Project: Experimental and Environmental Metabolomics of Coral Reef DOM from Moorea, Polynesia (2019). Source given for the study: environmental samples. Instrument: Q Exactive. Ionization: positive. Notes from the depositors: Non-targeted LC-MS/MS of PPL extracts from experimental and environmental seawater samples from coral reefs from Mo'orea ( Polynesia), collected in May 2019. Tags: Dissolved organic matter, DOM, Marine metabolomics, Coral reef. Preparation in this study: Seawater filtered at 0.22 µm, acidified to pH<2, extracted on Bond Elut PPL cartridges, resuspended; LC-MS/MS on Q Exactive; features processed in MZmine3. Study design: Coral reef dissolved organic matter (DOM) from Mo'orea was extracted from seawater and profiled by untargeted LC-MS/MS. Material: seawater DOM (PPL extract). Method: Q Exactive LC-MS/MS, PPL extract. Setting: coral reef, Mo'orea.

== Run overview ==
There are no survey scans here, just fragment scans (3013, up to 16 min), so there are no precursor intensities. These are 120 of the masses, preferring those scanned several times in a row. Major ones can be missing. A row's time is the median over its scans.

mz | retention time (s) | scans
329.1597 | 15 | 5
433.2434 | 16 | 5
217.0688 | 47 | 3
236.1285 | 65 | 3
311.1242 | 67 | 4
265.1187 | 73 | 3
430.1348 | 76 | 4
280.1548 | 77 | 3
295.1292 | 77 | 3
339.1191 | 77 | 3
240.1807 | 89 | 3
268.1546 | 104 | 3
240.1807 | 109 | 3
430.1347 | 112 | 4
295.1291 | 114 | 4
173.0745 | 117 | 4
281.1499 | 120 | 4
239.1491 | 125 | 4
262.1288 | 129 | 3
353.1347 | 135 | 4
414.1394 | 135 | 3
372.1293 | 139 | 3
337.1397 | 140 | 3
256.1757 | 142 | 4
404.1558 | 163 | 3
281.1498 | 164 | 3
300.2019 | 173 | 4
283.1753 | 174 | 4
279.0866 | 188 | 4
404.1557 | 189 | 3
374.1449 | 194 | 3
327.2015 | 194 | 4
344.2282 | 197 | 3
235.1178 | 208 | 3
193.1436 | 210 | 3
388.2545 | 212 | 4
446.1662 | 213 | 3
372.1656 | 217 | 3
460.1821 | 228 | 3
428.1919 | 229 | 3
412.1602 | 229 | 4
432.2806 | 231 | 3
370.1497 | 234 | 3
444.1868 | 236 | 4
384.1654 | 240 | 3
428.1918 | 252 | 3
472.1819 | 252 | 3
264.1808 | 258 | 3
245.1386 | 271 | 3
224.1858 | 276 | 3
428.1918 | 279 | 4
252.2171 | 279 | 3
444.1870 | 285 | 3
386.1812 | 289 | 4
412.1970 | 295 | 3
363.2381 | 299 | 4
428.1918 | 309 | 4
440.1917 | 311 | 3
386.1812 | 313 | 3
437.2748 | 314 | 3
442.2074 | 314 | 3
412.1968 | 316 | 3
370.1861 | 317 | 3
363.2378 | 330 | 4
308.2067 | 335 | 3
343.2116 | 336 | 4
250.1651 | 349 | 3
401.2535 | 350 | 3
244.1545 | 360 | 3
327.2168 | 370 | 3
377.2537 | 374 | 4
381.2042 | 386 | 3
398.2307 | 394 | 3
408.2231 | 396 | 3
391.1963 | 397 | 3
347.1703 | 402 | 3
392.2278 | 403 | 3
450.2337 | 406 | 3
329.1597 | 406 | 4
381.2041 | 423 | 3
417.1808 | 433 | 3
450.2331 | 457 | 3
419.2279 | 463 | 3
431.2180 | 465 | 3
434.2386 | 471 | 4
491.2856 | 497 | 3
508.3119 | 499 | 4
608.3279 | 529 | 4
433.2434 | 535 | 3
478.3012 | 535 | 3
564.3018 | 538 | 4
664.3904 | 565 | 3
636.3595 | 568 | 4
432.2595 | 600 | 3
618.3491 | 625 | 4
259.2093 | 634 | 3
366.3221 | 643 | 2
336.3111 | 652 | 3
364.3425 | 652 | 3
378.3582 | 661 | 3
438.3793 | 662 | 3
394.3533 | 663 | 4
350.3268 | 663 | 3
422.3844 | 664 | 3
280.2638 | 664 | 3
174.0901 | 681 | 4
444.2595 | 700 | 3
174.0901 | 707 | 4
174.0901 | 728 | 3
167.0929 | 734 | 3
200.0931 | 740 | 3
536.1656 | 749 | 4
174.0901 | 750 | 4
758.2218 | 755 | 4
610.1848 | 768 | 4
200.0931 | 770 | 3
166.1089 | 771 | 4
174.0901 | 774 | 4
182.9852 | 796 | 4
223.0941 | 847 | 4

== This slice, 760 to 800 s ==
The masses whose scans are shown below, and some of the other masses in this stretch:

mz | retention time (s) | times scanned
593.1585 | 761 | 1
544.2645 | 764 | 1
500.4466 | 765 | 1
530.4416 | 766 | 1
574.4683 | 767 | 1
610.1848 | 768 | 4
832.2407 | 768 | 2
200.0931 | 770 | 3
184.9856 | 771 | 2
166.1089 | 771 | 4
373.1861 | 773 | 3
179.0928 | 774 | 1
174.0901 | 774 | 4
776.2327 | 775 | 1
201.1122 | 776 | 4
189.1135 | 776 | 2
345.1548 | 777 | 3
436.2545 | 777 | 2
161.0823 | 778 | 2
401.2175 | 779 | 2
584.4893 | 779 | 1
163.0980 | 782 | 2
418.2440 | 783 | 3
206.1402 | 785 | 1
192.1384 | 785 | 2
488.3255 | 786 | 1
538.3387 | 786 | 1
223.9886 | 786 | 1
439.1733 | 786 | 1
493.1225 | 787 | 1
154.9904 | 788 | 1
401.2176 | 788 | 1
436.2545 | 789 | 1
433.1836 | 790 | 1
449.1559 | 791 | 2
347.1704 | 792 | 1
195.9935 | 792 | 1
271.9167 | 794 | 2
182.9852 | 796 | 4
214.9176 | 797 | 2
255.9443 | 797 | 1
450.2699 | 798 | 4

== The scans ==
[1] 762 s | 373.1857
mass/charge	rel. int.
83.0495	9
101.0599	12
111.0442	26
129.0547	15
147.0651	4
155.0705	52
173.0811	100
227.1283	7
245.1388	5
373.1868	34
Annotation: Likely formula C18H28O8 ([M+H]+, ion C18H29O8+).
Candidates for C18H28O8 [M+H]+, with the chance of each:
O=C1CCCCC(=O)OCCOC(=O)CCCCC(=O)OCCCCO1 (in silico): 0.12
O=C1CCCCC(=O)OCCCCOC(=O)CCC(=O)OCCCCO1 (in silico): 0.03
something else: 0.85
Peak assignments:
m/z 373.1868 precursor
m/z 245.1388 C12H21O5+
m/z 227.1283 C12H19O4+
m/z 173.0811 C8H13O4+
m/z 155.0705 C8H11O3+
m/z 111.0442 C6H7O2+
m/z 101.0599 C5H9O2+
m/z 83.0495 C5H7O+

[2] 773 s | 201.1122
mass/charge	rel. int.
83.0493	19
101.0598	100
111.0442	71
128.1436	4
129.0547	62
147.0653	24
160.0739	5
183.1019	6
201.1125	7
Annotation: Composition C10H17O4+; not identified further. May be an in-source fragment.
Peak assignments:
m/z 201.1125 precursor
m/z 183.1019 C10H15O3+ (H2O lost)
m/z 111.0442 C6H7O2+ (C4H10O2 lost)
m/z 101.0598 C5H9O2+
m/z 83.0493 C5H7O+

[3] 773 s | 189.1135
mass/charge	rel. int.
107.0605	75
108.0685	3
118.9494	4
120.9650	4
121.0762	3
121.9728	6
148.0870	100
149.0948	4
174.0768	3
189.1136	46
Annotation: Composition C10H13N4+; not identified further.
Peak assignments:
m/z 189.1136 precursor
m/z 148.0870 C8H10N3+ (C2H3N lost)
m/z 107.0605 C6H7N2+ (C4H6N2 lost)

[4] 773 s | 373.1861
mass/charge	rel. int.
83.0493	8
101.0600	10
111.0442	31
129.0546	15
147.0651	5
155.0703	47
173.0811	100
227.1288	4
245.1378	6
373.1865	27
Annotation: Composition C18H29O8+; not identified further.
Peak assignments:
m/z 373.1865 precursor
m/z 245.1378 C12H21O5+
m/z 227.1288 C12H19O4+
m/z 173.0811 C8H13O4+
m/z 155.0703 C8H11O3+
m/z 111.0442 C6H7O2+
m/z 101.0600 C5H9O2+
m/z 83.0493 C5H7O+

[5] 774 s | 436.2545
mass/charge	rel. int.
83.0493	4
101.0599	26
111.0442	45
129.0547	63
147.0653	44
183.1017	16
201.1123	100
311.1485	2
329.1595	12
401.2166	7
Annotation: [M+NH4]+ of C20H34O9: (AA-BD)2 linear, O=C(O)CCCCC(=O)OCCCCOC(=O)CCCCC(=O)OCCCCO, or an isomer much like it. Class: Hydroxy acids and derivatives.
Candidates for C20H34O9 [M+NH4]+, with the chance of each:
(AA-BD)2 linear, O=C(O)CCCCC(=O)OCCCCOC(=O)CCCCC(=O)OCCCCO: 0.41
something else: 0.59
Peak assignments:
m/z 401.2166 C20H33O8+ (H2O + NH3 lost)
m/z 201.1123 C10H17O4+
m/z 183.1017 C10H15O3+
m/z 111.0442 C6H7O2+
m/z 101.0599 C5H9O2+
m/z 83.0493 C5H7O+

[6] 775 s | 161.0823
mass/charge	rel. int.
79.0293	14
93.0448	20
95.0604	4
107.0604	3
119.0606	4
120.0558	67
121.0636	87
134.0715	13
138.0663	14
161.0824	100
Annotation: Composition C8H9N4+; not identified further.
Peak assignments:
m/z 161.0824 precursor
m/z 134.0715 C7H8N3+ (HCN lost)
m/z 121.0636 C6H7N3+•
m/z 120.0558 C6H6N3+ (C2H3N lost)
m/z 119.0606 C7H7N2+ (CH2N2 lost)
m/z 95.0604 C5H7N2+ (C3H2N2 lost)
m/z 93.0448 C5H5N2+ (C3H4N2 lost)
m/z 79.0293 C4H3N2+ (C4H6N2 lost)

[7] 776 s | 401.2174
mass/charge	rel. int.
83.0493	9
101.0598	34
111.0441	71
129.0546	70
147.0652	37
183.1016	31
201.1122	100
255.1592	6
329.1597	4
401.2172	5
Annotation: Composition C20H33O8+; not identified further. Class: Carboxylic acids and derivatives.
Peak assignments:
m/z 401.2172 precursor
m/z 255.1592 C14H23O4+
m/z 201.1122 C10H17O4+
m/z 183.1016 C10H15O3+
m/z 111.0441 C6H7O2+
m/z 101.0598 C5H9O2+
m/z 83.0493 C5H7O+

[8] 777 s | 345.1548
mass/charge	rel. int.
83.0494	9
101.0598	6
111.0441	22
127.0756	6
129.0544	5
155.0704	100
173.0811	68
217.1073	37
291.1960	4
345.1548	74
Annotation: Composition C16H25O8+; not identified further.
Peak assignments:
m/z 345.1548 precursor
m/z 217.1073 C10H17O5+
m/z 173.0811 C8H13O4+
m/z 155.0704 C8H11O3+
m/z 127.0756 C7H11O2+
m/z 111.0441 C6H7O2+
m/z 101.0598 C5H9O2+
m/z 83.0494 C5H7O+

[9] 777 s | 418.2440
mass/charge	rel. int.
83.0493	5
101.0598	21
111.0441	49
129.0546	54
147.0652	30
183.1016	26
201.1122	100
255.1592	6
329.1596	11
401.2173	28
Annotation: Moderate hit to (AA-BD)2 cylic, O=C1CCCCC(=O)OCCCCOC(=O)CCCCC(=O)OCCCCO1; C20H32O8 as [M+NH4]+. The formula is firmer than the structure.
Peak assignments:
m/z 401.2173 C20H33O8+ (NH3 lost)
m/z 255.1592 C14H23O4+
m/z 201.1122 C10H17O4+
m/z 183.1016 C10H15O3+
m/z 111.0441 C6H7O2+
m/z 101.0598 C5H9O2+
m/z 83.0493 C5H7O+

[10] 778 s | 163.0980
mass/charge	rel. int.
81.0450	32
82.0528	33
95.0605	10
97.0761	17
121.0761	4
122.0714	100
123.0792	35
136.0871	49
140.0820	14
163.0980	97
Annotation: Composition C8H11N4+; not identified further.
Peak assignments:
m/z 163.0980 precursor
m/z 136.0871 C7H10N3+ (HCN lost)
m/z 123.0792 C6H9N3+•
m/z 122.0714 C6H8N3+ (C2H3N lost)
m/z 121.0761 C7H9N2+ (CH2N2 lost)
m/z 97.0761 C5H9N2+ (C3H2N2 lost)
m/z 95.0605 C5H7N2+ (C3H4N2 lost)
m/z 81.0450 C4H5N2+ (C4H6N2 lost)

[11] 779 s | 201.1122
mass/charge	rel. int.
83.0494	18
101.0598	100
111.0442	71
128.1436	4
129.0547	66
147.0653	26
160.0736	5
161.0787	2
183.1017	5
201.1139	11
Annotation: Composition C10H17O4+; not identified further. May be an in-source fragment.
Peak assignments:
m/z 201.1139 precursor
m/z 183.1017 C10H15O3+ (H2O lost)
m/z 111.0442 C6H7O2+ (C4H10O2 lost)
m/z 101.0598 C5H9O2+
m/z 83.0494 C5H7O+

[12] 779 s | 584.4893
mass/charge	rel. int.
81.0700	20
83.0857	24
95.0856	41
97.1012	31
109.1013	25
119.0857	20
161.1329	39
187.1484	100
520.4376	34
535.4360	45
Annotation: Ion formula probably C34H66NO6+.
Peak assignments:
m/z 535.4360 C33H59O5+
m/z 520.4376 C32H58NO4+
m/z 187.1484 C14H19+
m/z 161.1329 C12H17+
m/z 119.0857 C9H11+
m/z 109.1013 C8H13+
m/z 97.1012 C7H13+
m/z 95.0856 C7H11+
m/z 83.0857 C6H11+
m/z 81.0700 C6H9+

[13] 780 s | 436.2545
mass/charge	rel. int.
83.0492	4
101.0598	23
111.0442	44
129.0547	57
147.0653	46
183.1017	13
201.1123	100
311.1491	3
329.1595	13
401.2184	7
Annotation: [M+NH4]+ of C20H34O9: (AA-BD)2 linear, O=C(O)CCCCC(=O)OCCCCOC(=O)CCCCC(=O)OCCCCO, or an isomer much like it. Class: Hydroxy acids and derivatives.
Candidates for C20H34O9 [M+NH4]+, with the chance of each:
(AA-BD)2 linear, O=C(O)CCCCC(=O)OCCCCOC(=O)CCCCC(=O)OCCCCO: 0.41
something else: 0.59
Peak assignments:
m/z 401.2184 C20H33O8+ (H2O + NH3 lost)
m/z 201.1123 C10H17O4+
m/z 183.1017 C10H15O3+
m/z 111.0442 C6H7O2+
m/z 101.0598 C5H9O2+
m/z 83.0492 C5H7O+

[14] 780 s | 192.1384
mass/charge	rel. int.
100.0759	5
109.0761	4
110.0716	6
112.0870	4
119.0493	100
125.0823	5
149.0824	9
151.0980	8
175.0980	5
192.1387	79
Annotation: Composition C12H18NO+; not identified further. Class: Benzene and substituted derivatives.
Peak assignments:
m/z 192.1387 precursor
m/z 119.0493 C8H7O+ (C4H11N lost)
m/z 100.0759 C5H10NO+ (C7H8 lost)

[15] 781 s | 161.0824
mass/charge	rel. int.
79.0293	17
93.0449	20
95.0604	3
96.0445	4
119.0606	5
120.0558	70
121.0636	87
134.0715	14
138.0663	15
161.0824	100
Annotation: Composition C8H9N4+; not identified further.
Peak assignments:
m/z 161.0824 precursor
m/z 134.0715 C7H8N3+ (HCN lost)
m/z 121.0636 C6H7N3+•
m/z 120.0558 C6H6N3+ (C2H3N lost)
m/z 119.0606 C7H7N2+ (CH2N2 lost)
m/z 93.0449 C5H5N2+ (C3H4N2 lost)
m/z 79.0293 C4H3N2+ (C4H6N2 lost)

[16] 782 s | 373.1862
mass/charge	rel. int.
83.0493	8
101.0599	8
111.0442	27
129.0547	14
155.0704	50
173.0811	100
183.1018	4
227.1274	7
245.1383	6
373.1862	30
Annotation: Composition C18H29O8+; not identified further.
Peak assignments:
m/z 373.1862 precursor
m/z 245.1383 C12H21O5+
m/z 227.1274 C12H19O4+
m/z 173.0811 C8H13O4+
m/z 155.0704 C8H11O3+
m/z 111.0442 C6H7O2+
m/z 101.0599 C5H9O2+
m/z 83.0493 C5H7O+

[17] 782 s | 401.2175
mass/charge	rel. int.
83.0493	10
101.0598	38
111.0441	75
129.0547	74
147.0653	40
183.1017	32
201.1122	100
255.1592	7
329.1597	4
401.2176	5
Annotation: Composition C20H33O8+; not identified further. Class: Carboxylic acids and derivatives.
Peak assignments:
m/z 401.2176 precursor
m/z 255.1592 C14H23O4+
m/z 201.1122 C10H17O4+
m/z 183.1017 C10H15O3+
m/z 111.0441 C6H7O2+
m/z 101.0598 C5H9O2+
m/z 83.0493 C5H7O+

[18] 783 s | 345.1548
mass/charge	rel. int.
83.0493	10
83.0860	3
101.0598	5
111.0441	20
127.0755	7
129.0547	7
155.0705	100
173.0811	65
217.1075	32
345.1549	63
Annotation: Composition C16H25O8+; not identified further.
Peak assignments:
m/z 345.1549 precursor
m/z 217.1075 C10H17O5+
m/z 173.0811 C8H13O4+
m/z 155.0705 C8H11O3+
m/z 127.0755 C7H11O2+
m/z 111.0441 C6H7O2+
m/z 101.0598 C5H9O2+
m/z 83.0493 C5H7O+

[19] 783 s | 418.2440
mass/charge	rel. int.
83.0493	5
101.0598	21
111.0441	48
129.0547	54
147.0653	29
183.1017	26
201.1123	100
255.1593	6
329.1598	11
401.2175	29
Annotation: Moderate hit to (AA-BD)2 cylic, O=C1CCCCC(=O)OCCCCOC(=O)CCCCC(=O)OCCCCO1; C20H32O8 as [M+NH4]+. The formula is firmer than the structure.
Peak assignments:
m/z 401.2175 C20H33O8+ (NH3 lost)
m/z 255.1593 C14H23O4+
m/z 201.1123 C10H17O4+
m/z 183.1017 C10H15O3+
m/z 111.0441 C6H7O2+
m/z 101.0598 C5H9O2+
m/z 83.0493 C5H7O+

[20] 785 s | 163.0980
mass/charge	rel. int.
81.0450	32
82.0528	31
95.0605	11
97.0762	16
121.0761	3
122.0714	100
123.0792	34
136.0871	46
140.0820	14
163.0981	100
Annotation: Composition C8H11N4+; not identified further.
Peak assignments:
m/z 163.0981 precursor
m/z 136.0871 C7H10N3+ (HCN lost)
m/z 123.0792 C6H9N3+•
m/z 122.0714 C6H8N3+ (C2H3N lost)
m/z 97.0762 C5H9N2+ (C3H2N2 lost)
m/z 95.0605 C5H7N2+ (C3H4N2 lost)
m/z 81.0450 C4H5N2+ (C4H6N2 lost)

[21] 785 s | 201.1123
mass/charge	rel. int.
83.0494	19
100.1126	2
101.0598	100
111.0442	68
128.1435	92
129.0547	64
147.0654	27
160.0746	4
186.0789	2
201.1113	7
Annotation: Composition C10H17O4+; not identified further. May be an in-source fragment.
Peak assignments:
m/z 201.1113 precursor
m/z 111.0442 C6H7O2+ (C4H10O2 lost)
m/z 101.0598 C5H9O2+
m/z 83.0494 C5H7O+

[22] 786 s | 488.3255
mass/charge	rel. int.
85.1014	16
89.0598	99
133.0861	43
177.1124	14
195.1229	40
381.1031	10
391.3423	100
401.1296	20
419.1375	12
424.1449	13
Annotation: [M+NH4]+ of C22H46O8S; probably CCCCCCCCCCCCCCOCCOCCOCCOCCOS(=O)(=O)O or a near isomer. Class: Organic sulfuric acids and derivatives.
Peak assignments:
m/z 391.3423 C22H47O5+ (H3NO3S lost)
m/z 195.1229 C8H19O5+
m/z 177.1124 C8H17O4+
m/z 133.0861 C6H13O3+
m/z 89.0598 C4H9O2+
m/z 85.1014 C6H13+

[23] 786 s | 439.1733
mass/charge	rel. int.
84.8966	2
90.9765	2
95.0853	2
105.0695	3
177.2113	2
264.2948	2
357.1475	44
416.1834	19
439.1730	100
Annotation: Candidate ion formulas, none certain: C23H28NaO7+ 0.70. Top candidate: [M+Na]+ of C23H28O7. Under C23H28NaO7+: peaks explained: 105.0695 C8H9+, 95.0853 C7H11+.

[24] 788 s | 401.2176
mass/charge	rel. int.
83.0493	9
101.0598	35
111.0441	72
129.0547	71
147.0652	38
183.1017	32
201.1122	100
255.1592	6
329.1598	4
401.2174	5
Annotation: Composition C20H33O8+; not identified further. Class: Carboxylic acids and derivatives.
Peak assignments:
m/z 401.2174 precursor
m/z 255.1592 C14H23O4+
m/z 201.1122 C10H17O4+
m/z 183.1017 C10H15O3+
m/z 111.0441 C6H7O2+
m/z 101.0598 C5H9O2+
m/z 83.0493 C5H7O+

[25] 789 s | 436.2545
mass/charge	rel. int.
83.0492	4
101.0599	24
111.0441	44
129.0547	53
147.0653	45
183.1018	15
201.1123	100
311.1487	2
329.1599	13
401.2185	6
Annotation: [M+NH4]+ of C20H34O9: (AA-BD)2 linear, O=C(O)CCCCC(=O)OCCCCOC(=O)CCCCC(=O)OCCCCO, or an isomer much like it. Class: Hydroxy acids and derivatives.
Candidates for C20H34O9 [M+NH4]+, with the chance of each:
(AA-BD)2 linear, O=C(O)CCCCC(=O)OCCCCOC(=O)CCCCC(=O)OCCCCO: 0.41
something else: 0.59
Peak assignments:
m/z 401.2185 C20H33O8+ (H2O + NH3 lost)
m/z 201.1123 C10H17O4+
m/z 183.1018 C10H15O3+
m/z 111.0441 C6H7O2+
m/z 101.0599 C5H9O2+
m/z 83.0492 C5H7O+

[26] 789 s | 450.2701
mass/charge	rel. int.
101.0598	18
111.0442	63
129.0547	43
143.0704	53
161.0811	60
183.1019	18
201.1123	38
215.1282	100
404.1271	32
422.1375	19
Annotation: Likely formula C21H36O9 ([M+NH4]+, ion C21H40NO9+).
Peak assignments:
m/z 215.1282 C11H19O4+
m/z 201.1123 C10H17O4+
m/z 183.1019 C10H15O3+
m/z 161.0811 C7H13O4+
m/z 143.0704 C7H11O3+
m/z 111.0442 C6H7O2+
m/z 101.0598 C5H9O2+

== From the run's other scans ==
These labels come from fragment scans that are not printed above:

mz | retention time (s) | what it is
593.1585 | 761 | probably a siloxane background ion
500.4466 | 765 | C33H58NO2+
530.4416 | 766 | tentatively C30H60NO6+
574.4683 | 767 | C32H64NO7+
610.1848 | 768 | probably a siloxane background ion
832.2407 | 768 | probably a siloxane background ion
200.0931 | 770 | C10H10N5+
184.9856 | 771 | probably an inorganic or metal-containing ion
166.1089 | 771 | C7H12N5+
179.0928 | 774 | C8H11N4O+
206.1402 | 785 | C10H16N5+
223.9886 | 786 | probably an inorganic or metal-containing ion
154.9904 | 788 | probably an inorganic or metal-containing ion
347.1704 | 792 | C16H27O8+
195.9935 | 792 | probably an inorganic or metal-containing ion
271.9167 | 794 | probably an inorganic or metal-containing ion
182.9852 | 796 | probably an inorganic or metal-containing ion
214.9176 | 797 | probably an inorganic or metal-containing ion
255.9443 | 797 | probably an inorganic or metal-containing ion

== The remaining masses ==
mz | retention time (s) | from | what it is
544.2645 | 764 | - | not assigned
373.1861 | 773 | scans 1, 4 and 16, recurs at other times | probably C18H28O8 [M+H]+ (perhaps background, or a peak's tail)
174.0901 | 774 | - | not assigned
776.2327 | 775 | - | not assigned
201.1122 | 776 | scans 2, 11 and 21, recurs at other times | C10H17O4+ (perhaps background, or a peak's tail)
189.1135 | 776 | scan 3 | C10H13N4+
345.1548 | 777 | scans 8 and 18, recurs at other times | C16H25O8+ (perhaps background, or a peak's tail)
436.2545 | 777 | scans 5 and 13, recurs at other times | (AA-BD)2 linear or an isomer, C20H34O9 [M+NH4]+, usually a lab contaminant (perhaps background, or a peak's tail)
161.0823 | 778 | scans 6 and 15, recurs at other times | C8H9N4+ (perhaps background, or a peak's tail)
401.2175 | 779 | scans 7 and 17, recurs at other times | C20H33O8+ (perhaps background, or a peak's tail)
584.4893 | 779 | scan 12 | tentatively C34H66NO6+
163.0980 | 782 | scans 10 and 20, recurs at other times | C8H11N4+ (perhaps background, or a peak's tail)
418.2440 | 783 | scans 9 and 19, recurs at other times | tentatively (AA-BD)2 cylic or an isomer, C20H32O8 [M+NH4]+, usually a lab contaminant (perhaps background, or a peak's tail)
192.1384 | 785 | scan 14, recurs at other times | C12H18NO+ (perhaps background, or a peak's tail)
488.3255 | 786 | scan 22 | likely CCCCCCCCCCCCCCOCCOCCOCCOCCOS(=O)(=O)O or an isomer, C22H46O8S [M+NH4]+, usually a lab contaminant
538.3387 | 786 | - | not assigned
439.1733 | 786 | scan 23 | not assigned
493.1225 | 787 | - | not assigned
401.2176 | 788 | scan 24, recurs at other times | C20H33O8+ (perhaps background, or a peak's tail)
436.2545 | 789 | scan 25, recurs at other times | (AA-BD)2 linear or an isomer, C20H34O9 [M+NH4]+, usually a lab contaminant (perhaps background, or a peak's tail)
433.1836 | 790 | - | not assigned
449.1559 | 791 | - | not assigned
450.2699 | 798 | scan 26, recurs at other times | probably C21H36O9 [M+NH4]+ (perhaps background, or a peak's tail)